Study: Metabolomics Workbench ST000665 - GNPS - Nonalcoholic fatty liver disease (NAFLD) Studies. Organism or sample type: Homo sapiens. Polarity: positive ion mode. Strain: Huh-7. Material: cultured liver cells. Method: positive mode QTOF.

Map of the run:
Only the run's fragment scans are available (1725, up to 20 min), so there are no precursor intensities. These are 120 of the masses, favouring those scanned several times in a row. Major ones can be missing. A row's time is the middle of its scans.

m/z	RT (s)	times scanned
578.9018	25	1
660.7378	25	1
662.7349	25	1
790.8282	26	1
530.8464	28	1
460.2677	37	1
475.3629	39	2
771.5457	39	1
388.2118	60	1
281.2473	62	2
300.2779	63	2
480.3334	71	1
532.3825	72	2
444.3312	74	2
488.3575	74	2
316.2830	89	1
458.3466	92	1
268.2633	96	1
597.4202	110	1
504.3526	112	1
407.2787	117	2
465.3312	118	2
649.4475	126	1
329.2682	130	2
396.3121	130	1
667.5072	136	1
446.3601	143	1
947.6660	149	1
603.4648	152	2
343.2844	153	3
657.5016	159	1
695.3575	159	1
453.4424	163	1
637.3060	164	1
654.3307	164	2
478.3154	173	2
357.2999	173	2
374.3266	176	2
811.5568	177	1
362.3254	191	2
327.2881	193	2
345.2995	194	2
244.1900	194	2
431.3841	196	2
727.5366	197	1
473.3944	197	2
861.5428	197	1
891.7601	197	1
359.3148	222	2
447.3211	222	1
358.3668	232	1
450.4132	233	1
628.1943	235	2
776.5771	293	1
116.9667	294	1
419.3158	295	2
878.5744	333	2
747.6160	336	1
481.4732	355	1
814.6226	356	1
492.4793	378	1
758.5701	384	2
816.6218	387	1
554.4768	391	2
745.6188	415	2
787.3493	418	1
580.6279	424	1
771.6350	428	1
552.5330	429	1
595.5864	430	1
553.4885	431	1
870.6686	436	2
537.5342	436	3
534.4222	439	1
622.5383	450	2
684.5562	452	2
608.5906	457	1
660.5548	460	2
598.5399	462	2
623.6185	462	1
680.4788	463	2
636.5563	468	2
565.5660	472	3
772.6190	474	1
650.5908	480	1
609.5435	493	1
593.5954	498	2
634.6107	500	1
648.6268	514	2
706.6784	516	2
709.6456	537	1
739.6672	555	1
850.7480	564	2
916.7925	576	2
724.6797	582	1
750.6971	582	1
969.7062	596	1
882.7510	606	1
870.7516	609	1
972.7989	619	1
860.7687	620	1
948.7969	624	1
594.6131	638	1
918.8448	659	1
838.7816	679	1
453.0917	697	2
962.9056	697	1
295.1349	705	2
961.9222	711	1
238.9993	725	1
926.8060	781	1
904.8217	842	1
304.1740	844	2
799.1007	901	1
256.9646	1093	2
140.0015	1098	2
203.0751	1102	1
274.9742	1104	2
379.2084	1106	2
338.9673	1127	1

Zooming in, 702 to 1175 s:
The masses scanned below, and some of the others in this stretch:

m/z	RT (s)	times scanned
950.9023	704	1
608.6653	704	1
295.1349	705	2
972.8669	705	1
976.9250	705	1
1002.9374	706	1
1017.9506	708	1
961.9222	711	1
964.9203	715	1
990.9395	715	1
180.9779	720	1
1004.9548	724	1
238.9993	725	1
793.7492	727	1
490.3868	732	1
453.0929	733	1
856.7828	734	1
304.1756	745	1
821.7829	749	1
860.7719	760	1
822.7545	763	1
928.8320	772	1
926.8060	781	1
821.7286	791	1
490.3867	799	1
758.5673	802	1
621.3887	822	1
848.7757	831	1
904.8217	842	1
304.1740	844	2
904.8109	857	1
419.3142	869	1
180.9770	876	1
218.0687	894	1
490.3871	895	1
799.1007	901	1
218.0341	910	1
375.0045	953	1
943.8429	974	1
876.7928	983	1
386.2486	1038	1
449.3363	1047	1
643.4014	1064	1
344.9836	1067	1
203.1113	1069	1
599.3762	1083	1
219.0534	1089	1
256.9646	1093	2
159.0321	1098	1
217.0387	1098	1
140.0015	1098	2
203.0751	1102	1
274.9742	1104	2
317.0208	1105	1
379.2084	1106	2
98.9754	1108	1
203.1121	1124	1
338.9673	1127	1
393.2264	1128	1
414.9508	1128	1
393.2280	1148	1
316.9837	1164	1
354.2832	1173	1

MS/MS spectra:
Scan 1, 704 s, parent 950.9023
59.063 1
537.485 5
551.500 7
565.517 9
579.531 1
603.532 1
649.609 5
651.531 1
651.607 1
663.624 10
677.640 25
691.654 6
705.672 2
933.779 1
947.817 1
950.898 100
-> Precursor ion composition C60H120NO6+; no structure assigned.
Peak formulas, by exact mass:
- 565.517: C36H69O4+

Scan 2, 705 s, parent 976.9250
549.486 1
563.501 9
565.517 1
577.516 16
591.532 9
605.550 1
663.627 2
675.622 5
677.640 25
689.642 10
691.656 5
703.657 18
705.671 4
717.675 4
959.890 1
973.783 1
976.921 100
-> Precursor ion composition C62H122NO6+; no structure assigned.
Peak formulas, by exact mass:
- 591.532: C38H71O4+
- 605.550: C39H73O4+
- 663.627: C43H83O4+
- 675.622: C43H81NO4+•
- 689.642: C45H85O4+
- 703.657: C46H87O4+
- 717.675: C47H89O4+
- 976.921: precursor

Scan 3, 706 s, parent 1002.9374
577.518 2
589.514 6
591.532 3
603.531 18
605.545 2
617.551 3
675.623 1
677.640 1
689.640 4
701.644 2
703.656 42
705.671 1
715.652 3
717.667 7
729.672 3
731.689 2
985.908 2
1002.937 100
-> [M+NH4]+ of TG 61:2, C64H120O6 (rule-based lipid annotation).
Peak formulas, by exact mass:
- 577.518: C37H69O4+
- 591.532: C38H71O4+
- 617.551: C40H73O4+
- 701.644: C46H85O4+
- 717.667: C46H87NO4+•
- 731.689: C48H91O4+
- 1002.937: precursor

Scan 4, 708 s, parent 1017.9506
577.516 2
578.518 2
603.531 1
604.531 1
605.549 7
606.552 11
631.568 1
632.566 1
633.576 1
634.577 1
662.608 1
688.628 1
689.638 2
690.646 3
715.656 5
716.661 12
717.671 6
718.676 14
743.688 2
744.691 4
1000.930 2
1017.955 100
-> Ion formula C64H125N2O6+; adduct and structure open. This ion alone may not settle the call.
Peak formulas, by exact mass:
- 577.516: C32H69N2O6+
- 578.518: C36H68NO4+
- 603.531: C34H71N2O6+
- 604.531: C38H70NO4+
- 606.552: C38H72NO4+
- 632.566: C40H74NO4+
- 633.576: C36H77N2O6+
- 634.577: C40H76NO4+
- 662.608: C42H80NO4+
- 688.628: C44H82NO4+
- 689.638: C40H85N2O6+
- 690.646: C44H84NO4+
- 715.656: C42H87N2O6+
- 716.661: C46H86NO4+
- 717.671: C42H89N2O6+
- 718.676: C46H88NO4+
- 743.688: C44H91N2O6+
- 744.691: C48H90NO4+
- 1000.930: C64H122NO6+ (NH3 lost)
- 1017.955: precursor

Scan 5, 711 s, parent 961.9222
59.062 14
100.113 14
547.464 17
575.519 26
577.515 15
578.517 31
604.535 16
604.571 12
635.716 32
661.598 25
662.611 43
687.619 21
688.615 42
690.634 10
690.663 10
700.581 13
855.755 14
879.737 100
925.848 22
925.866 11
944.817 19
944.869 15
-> Best ion formula, uncertain: C61H121N2O5+. This ion alone may not settle the call.

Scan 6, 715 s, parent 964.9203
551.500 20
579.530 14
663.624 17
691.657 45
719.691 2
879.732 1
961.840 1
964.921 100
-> [M+NH4]+ of TG 58:0, C61H118O6 (rule-based lipid annotation). Sum composition; the individual chains are not resolved.
Peak formulas, by exact mass:
- 691.657: C45H87O4+
- 964.921: precursor

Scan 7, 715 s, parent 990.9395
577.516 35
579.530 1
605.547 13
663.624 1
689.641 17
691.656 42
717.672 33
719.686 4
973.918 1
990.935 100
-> Lipid: TG 60:1 (C63H120O6, [M+NH4]+).

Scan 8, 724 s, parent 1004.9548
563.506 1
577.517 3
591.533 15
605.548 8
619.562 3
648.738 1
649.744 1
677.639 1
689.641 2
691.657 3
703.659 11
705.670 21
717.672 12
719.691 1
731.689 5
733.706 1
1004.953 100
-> Ion formula C64H126NO6+; adduct and structure open.
Peak formulas, by exact mass:
- 563.506: C36H67O4+
- 577.517: C37H69O4+
- 591.533: C38H71O4+
- 605.548: C39H73O4+
- 648.738: C45H94N+
- 691.657: C45H87O4+
- 703.659: C46H87O4+
- 719.691: C47H91O4+
- 731.689: C48H91O4+
- 733.706: C48H93O4+
- 1004.953: precursor

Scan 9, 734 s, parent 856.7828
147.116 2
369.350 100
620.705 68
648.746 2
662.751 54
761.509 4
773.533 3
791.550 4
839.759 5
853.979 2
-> Best ion formula, uncertain: C59H102NO2+. Likely class: Steroids and steroid derivatives.
Peak formulas, by exact mass:
- 369.350: C27H45+
- 620.705: C43H90N+

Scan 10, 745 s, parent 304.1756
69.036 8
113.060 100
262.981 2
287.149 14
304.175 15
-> [M+NH4]+ of C14H22O6; a weak lead is C=C(C)C(=O)OCCOCCOCCOC(=O)C(=C)C or something close to it. Likely class: Carboxylic acids and derivatives.
Peak formulas, by exact mass:
- 113.060: C6H9O2+ (C8H17NO4 lost)
- 287.149: C14H23O6+ (NH3 lost)
- 304.175: precursor
Structure candidates for C14H22O6 [M+NH4]+, most likely first:
- 47% C=C(C)C(=O)OCCOCCOCCOC(=O)C(=C)C
- 53% something else

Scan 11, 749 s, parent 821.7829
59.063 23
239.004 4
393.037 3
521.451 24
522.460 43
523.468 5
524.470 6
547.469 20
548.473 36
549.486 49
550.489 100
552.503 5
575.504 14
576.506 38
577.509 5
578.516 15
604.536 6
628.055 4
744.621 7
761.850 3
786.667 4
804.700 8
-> Best ion formula, uncertain: C55H101N2O2+. This ion alone may not settle the call.

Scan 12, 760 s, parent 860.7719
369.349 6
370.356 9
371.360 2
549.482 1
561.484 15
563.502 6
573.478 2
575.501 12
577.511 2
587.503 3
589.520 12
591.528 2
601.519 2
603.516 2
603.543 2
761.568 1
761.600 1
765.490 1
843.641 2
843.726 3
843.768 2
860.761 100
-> Lipid: TG 51:3 (C54H98O6, [M+NH4]+).
Peak formulas, by exact mass:
- 563.502: C36H67O4+
- 573.478: C36H63NO4+•
- 577.511: C36H67NO4+•
- 587.503: C38H67O4+
- 589.520: C38H69O4+
- 591.528: C37H69NO4+•
- 601.519: C39H69O4+
- 843.768: C54H101NO5+•

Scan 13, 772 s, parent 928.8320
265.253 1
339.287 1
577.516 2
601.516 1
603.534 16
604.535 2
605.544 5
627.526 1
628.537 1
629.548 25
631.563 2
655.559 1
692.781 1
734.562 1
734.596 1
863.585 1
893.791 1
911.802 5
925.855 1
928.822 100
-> Lipid: TG 56:4 (C59H106O6, [M+NH4]+).
Peak formulas, by exact mass:
- 603.534: C39H71O4+
- 605.544: C38H71NO4+•
- 629.548: C41H73O4+

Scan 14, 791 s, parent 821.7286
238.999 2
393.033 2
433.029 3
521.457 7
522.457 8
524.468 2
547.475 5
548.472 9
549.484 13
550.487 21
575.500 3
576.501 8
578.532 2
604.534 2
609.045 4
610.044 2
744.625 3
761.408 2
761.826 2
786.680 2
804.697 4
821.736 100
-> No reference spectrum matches. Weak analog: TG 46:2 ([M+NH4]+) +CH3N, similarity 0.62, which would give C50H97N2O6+. No confident formula.

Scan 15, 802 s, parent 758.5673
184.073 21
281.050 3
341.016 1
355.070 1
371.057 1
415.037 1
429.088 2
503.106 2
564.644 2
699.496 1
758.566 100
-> Lipid PC 34:2 (C42H80NO8P, [M+H]+); chains and positions are not fixed.
Peak formulas, by exact mass:
- 184.073: C5H15NO4P+
- 758.566: precursor

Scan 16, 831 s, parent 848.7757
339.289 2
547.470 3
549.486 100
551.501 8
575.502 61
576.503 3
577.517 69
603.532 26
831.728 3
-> Best ion formula, uncertain: C53H102NO6+.
Peak formulas, by exact mass:
- 549.486: C35H65O4+
- 575.502: C37H67O4+
- 603.532: C39H71O4+

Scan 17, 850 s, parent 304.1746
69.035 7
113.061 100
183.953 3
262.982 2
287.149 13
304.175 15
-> Ion formula C14H26NO6+; adduct and structure open.
Peak formulas, by exact mass:
- 113.061: C6H9O2+ (C8H17NO4 lost)
- 287.149: C14H23O6+ (NH3 lost)
- 304.175: precursor

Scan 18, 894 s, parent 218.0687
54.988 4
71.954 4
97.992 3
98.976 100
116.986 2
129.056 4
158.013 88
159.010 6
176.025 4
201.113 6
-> Likely calcium adduct ion: CaC7H16NO4+.

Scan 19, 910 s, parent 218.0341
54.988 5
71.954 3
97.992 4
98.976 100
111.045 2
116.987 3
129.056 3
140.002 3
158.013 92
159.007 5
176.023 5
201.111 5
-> Likely calcium adduct ion: CaC6H12NO5+.

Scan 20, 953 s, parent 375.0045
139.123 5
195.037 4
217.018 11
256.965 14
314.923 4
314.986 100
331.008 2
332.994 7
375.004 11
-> Reads as inorganic or metal-containing ion.

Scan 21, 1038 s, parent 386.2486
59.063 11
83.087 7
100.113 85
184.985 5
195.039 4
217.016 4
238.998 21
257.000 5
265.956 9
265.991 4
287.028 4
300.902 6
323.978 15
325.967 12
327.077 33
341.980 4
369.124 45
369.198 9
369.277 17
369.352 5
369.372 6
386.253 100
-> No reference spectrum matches. No confident formula. Fragments with one fitting formula: 100.113 C6H14N+, 83.087 C6H11+.

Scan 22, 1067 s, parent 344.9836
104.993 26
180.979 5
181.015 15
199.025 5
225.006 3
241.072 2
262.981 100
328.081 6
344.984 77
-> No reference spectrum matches. Formula candidates: C11H9N2O7S2+, score 0.74. Top candidate: [M+H]+ of C11H8N2O7S2. Under C11H9N2O7S2+: assigned ions: 262.981 C7H7N2O5S2+, 199.025 C8H7O6+, 180.979 C8H5OS2+.

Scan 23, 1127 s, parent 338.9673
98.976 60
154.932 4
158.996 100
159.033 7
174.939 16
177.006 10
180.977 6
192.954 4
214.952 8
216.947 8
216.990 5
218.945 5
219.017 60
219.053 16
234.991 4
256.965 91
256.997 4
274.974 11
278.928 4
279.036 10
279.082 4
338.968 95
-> Reads as inorganic or metal-containing ion.

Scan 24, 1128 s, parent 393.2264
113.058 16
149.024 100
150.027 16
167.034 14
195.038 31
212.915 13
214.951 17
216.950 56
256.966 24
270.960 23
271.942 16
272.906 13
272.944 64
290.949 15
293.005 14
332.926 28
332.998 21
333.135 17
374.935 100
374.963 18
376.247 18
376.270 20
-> Best ion formula, uncertain: C22H33O6+. Some main peaks are unassigned, so the spectrum may be mixed.

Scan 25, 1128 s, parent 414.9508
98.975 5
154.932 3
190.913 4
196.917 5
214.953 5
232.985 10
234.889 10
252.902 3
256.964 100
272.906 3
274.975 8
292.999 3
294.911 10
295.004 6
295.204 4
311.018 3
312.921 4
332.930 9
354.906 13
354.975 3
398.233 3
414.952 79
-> Reads as inorganic or metal-containing ion.

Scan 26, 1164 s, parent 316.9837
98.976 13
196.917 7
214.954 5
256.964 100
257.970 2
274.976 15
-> Reads as inorganic or metal-containing ion.

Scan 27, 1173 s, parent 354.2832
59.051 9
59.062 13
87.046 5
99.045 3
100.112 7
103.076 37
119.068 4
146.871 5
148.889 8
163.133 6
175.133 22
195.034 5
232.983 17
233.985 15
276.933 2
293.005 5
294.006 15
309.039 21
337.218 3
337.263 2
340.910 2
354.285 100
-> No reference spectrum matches. No confident formula. Fragments with one fitting formula: 163.133 C8H19O3+, 100.112 C6H14N+.

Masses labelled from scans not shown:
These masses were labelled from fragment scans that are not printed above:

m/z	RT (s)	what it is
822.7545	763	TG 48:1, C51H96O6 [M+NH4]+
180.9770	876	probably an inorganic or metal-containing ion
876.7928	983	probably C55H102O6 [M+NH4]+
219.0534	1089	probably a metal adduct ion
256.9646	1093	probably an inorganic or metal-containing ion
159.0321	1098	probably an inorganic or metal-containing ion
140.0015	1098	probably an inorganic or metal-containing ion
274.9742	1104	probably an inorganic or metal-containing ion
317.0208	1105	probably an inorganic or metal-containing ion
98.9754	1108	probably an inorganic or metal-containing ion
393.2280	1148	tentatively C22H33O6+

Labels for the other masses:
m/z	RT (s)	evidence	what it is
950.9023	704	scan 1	C60H120NO6+
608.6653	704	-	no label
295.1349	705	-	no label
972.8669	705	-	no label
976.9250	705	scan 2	C62H122NO6+
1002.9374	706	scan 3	TG 61:2, C64H120O6 [M+NH4]+
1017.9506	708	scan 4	probably C64H125N2O6+
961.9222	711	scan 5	tentatively C61H121N2O5+
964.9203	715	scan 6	TG 58:0, C61H118O6 [M+NH4]+
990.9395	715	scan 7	TG 60:1, C63H120O6 [M+NH4]+
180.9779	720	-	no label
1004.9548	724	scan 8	C64H126NO6+
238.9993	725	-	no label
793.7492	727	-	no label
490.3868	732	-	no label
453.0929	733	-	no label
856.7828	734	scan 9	tentatively C59H102NO2+
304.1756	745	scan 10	tentatively C=C(C)C(=O)OCCOCCOCCOC(=O)C(=C)C or an isomer, C14H22O6 [M+NH4]+, usually a lab contaminant
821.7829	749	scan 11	tentatively C55H101N2O2+
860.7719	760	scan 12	TG 51:3, C54H98O6 [M+NH4]+
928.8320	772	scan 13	TG 56:4, C59H106O6 [M+NH4]+
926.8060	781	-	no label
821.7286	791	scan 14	no label
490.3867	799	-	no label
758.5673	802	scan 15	PC 34:2, C42H80NO8P [M+H]+
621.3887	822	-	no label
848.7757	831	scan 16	tentatively C53H102NO6+
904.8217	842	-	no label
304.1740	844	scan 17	C14H26NO6+
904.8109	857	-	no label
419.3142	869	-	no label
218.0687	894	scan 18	probably a calcium adduct ion
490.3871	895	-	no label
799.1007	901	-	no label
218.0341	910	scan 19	probably a calcium adduct ion
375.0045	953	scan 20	probably an inorganic or metal-containing ion
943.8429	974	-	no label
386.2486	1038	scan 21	no label
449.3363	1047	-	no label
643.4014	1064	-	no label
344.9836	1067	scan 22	no label
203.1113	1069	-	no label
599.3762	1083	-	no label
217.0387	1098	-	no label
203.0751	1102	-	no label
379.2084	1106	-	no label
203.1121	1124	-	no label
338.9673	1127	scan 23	probably an inorganic or metal-containing ion
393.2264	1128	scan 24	tentatively C22H33O6+ (the spectrum may be mixed)
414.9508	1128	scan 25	probably an inorganic or metal-containing ion
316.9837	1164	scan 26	probably an inorganic or metal-containing ion
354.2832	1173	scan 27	no label